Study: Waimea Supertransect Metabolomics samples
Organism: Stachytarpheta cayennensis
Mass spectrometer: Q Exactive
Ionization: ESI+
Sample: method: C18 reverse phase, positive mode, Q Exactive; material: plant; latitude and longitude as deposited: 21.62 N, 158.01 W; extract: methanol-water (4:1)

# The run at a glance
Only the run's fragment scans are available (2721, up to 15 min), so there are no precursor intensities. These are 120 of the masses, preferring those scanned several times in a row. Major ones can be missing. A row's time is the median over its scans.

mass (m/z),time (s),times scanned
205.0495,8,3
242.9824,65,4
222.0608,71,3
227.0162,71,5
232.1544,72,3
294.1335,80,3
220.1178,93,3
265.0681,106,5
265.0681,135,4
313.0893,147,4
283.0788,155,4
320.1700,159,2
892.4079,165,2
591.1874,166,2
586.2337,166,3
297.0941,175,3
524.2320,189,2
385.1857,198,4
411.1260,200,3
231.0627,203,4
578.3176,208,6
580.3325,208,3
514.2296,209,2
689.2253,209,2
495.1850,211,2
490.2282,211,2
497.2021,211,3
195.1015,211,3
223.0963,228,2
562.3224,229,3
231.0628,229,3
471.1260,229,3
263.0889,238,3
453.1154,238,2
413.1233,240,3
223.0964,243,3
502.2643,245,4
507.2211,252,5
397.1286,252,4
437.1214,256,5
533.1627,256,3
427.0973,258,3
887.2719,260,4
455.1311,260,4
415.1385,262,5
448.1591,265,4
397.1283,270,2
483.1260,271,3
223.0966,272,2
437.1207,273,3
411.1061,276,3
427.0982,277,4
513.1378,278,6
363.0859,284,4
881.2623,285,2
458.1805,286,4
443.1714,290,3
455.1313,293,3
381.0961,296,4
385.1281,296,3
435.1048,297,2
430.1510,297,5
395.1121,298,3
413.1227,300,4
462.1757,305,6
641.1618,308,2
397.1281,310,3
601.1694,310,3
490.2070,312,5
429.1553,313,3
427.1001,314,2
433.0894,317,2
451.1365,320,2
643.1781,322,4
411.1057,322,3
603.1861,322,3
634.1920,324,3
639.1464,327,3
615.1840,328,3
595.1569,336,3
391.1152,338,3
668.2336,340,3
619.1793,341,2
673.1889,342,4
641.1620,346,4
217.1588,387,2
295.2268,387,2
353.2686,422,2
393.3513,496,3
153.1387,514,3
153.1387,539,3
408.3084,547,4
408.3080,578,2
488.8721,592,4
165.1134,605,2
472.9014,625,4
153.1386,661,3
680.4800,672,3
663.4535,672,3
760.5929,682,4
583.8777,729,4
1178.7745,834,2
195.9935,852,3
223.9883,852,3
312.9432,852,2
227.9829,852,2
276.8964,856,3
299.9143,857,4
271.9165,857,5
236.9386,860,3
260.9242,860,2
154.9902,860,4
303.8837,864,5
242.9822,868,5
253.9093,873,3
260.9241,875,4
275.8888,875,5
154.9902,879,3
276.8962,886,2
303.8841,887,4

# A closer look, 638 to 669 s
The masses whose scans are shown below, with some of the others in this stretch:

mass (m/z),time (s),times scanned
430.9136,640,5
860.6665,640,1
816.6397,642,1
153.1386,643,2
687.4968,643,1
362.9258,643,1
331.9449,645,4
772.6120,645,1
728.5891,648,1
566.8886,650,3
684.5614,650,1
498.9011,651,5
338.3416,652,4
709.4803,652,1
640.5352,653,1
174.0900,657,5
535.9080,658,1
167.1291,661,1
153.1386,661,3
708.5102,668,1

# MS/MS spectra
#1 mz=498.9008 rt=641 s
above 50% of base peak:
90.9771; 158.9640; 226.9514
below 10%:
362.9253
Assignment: Likely salt cluster ion.

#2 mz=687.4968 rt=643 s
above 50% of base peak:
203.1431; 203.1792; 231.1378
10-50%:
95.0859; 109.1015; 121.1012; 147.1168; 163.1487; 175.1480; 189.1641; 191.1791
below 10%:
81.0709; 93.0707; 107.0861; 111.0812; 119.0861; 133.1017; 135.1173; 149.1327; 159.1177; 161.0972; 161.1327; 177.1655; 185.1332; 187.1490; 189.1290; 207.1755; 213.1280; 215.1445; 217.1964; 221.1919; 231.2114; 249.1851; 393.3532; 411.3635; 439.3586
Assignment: Tentative formulas, best first: C45H67O5+ 0.18. By mass alone: 163.1487 C12H19+, 161.1327 C12H17+, 147.1168 C11H15+, 135.1173 C10H15+, 133.1017 C10H13+, 121.1012 C9H13+, 119.0861 C9H11+, 109.1015 C8H13+, 107.0861 C8H11+, 95.0859 C7H11+.

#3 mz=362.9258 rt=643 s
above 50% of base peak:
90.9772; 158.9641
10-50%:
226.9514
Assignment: Likely salt cluster ion.

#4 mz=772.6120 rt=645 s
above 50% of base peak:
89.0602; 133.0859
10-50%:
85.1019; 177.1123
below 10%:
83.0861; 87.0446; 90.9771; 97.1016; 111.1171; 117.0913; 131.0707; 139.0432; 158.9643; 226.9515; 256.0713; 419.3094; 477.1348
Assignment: Likely CCCCCCCCCCCCCCCCCCOCCOCCOCCOCCOCCOCCOCCOCCOCCOCCOCCO or a close isomer (C40H82O12, [M+NH4]+).
Peaks: 83.0861 = C6H11+; 85.1019 = C6H13+; 87.0446 = C4H7O2+; 89.0602 = C4H9O2+; 97.1016 = C7H13+; 111.1171 = C8H15+; 117.0913 = C6H13O2+; 133.0859 = C6H13O3+; 177.1123 = C8H17O4+

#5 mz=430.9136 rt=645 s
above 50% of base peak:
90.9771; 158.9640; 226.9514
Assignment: Likely salt cluster ion.

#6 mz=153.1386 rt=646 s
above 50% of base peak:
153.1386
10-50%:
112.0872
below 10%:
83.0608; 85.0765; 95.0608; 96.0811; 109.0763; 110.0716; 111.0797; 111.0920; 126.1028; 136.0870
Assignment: Ion formula probably C9H17N2+. This spectrum alone may not be enough to confirm it.

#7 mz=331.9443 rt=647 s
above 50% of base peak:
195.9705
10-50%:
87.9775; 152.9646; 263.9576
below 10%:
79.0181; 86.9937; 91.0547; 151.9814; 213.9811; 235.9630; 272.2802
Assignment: Likely inorganic or metal-containing ion.

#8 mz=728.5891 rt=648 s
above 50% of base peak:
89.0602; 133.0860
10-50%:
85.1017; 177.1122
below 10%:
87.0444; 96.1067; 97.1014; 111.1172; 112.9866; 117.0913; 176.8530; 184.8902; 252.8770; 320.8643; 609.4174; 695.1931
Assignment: [M+NH4]+ of C38H78O11; a weak lead is CCCCCCCCCCCCCCCCCCOCCOCCOCCOCCOCCOCCOCCOCCOCCOCCO or something close to it.
Peaks: 85.1017 = C6H13+; 87.0444 = C4H7O2+; 97.1014 = C7H13+; 111.1172 = C8H15+; 112.9866 = C4HO4+; 117.0913 = C6H13O2+

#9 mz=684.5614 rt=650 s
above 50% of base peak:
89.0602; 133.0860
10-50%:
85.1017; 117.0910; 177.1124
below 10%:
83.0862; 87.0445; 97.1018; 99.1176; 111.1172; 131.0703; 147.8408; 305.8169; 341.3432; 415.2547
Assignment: Likely CCCCCCCCCCCCCCCCCCOCCOCCOCCOCCOCCOCCOCCOCCOCCO or a close isomer (C36H74O10, [M+NH4]+). Class: Organooxygen compounds.
Peaks: 83.0862 = C6H11+; 85.1017 = C6H13+; 87.0445 = C4H7O2+; 97.1018 = C7H13+; 117.0910 = C6H13O2+

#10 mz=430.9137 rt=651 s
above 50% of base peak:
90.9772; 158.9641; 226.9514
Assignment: Likely salt cluster ion.

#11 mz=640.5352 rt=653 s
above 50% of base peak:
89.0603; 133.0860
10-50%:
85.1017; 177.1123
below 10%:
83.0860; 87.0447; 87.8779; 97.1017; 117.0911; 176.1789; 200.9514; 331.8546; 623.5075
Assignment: [M+NH4]+ of C34H70O9; a weak lead is CCCCCCCCCCCCCCCCCCOCCOCCOCCOCCOCCOCCOCCOCCO or something close to it.
Peaks: 83.0860 = C6H11+; 85.1017 = C6H13+; 87.0447 = C4H7O2+; 97.1017 = C7H13+; 117.0911 = C6H13O2+

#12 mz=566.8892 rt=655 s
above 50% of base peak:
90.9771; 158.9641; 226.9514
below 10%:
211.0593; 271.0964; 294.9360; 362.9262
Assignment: Likely salt cluster ion.

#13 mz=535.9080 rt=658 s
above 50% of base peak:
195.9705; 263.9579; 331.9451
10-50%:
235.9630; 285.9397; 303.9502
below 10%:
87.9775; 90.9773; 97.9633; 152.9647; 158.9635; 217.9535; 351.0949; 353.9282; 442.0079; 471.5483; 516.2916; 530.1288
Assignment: Likely inorganic or metal-containing ion.

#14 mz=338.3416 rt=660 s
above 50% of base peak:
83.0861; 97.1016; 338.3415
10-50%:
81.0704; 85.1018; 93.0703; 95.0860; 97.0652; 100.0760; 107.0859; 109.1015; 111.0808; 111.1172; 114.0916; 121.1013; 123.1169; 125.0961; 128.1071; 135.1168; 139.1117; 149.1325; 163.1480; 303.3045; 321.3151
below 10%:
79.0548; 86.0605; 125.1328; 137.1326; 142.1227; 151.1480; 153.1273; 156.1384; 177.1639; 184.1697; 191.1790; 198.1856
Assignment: Likely formula C22H43NO ([M+H]+, ion C22H44NO+).
Peaks: 79.0548 = C6H7+; 81.0704 = C6H9+; 83.0861 = C6H11+; 85.1018 = C6H13+; 86.0605 = C4H8NO+; 93.0703 = C7H9+; 95.0860 = C7H11+; 97.0652 = C6H9O+; 97.1016 = C7H13+; 100.0760 = C5H10NO+; 107.0859 = C8H11+; 109.1015 = C8H13+; 111.0808 = C7H11O+; 111.1172 = C8H15+; 114.0916 = C6H12NO+; 121.1013 = C9H13+; 123.1169 = C9H15+; 125.0961 = C8H13O+; 125.1328 = C9H17+; 128.1071 = C7H14NO+; 135.1168 = C10H15+; 137.1326 = C10H17+; 139.1117 = C9H15O+; 142.1227 = C8H16NO+; 149.1325 = C11H17+; 151.1480 = C11H19+; 153.1273 = C10H17O+; 156.1384 = C9H18NO+; 163.1480 = C12H19+; 177.1639 = C13H21+; 184.1697 = C11H22NO+; 198.1856 = C12H24NO+; 303.3045 = C22H39+ (H2O + NH3 lost); 321.3151 = C22H41O+ (NH3 lost); 338.3415 = C22H44NO+ (precursor)

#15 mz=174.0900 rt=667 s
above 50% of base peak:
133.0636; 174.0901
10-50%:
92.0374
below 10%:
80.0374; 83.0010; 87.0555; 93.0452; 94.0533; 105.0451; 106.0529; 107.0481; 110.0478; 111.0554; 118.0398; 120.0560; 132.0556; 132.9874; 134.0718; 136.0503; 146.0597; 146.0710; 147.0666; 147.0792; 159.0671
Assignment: Precursor loses HCN to 147.0792. By mass alone: 134.0718 C7H8N3+, 132.0556 C7H6N3+.

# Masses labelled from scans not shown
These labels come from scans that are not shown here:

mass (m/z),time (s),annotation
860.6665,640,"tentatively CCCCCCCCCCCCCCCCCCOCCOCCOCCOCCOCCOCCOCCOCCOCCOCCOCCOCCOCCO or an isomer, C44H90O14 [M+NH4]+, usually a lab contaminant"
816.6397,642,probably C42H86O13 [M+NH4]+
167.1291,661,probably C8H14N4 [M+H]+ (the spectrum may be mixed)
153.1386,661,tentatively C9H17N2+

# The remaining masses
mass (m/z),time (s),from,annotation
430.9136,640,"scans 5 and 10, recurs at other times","probably a salt cluster ion (perhaps background, or a peak's tail)"
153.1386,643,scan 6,tentatively C9H17N2+
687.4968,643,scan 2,unlabelled
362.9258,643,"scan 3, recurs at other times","probably a salt cluster ion (perhaps background, or a peak's tail)"
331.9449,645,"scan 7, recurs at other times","probably an inorganic or metal-containing ion (perhaps background, or a peak's tail)"
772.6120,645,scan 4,"likely CCCCCCCCCCCCCCCCCCOCCOCCOCCOCCOCCOCCOCCOCCOCCOCCOCCO or an isomer, C40H82O12 [M+NH4]+, usually a lab contaminant"
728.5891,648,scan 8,"tentatively CCCCCCCCCCCCCCCCCCOCCOCCOCCOCCOCCOCCOCCOCCOCCOCCO or an isomer, C38H78O11 [M+NH4]+, usually a lab contaminant"
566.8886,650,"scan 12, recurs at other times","probably a salt cluster ion (perhaps background, or a peak's tail)"
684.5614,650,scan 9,"likely CCCCCCCCCCCCCCCCCCOCCOCCOCCOCCOCCOCCOCCOCCOCCO or an isomer, C36H74O10 [M+NH4]+, usually a lab contaminant"
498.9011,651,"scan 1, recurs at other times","probably a salt cluster ion (perhaps background, or a peak's tail)"
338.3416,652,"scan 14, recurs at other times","probably C22H43NO [M+H]+ (perhaps background, or a peak's tail)"
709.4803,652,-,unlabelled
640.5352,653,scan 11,"tentatively CCCCCCCCCCCCCCCCCCOCCOCCOCCOCCOCCOCCOCCOCCO or an isomer, C34H70O9 [M+NH4]+, usually a lab contaminant"
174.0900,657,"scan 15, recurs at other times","unlabelled (perhaps background, or a peak's tail)"
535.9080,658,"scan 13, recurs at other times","probably an inorganic or metal-containing ion (perhaps background, or a peak's tail)"
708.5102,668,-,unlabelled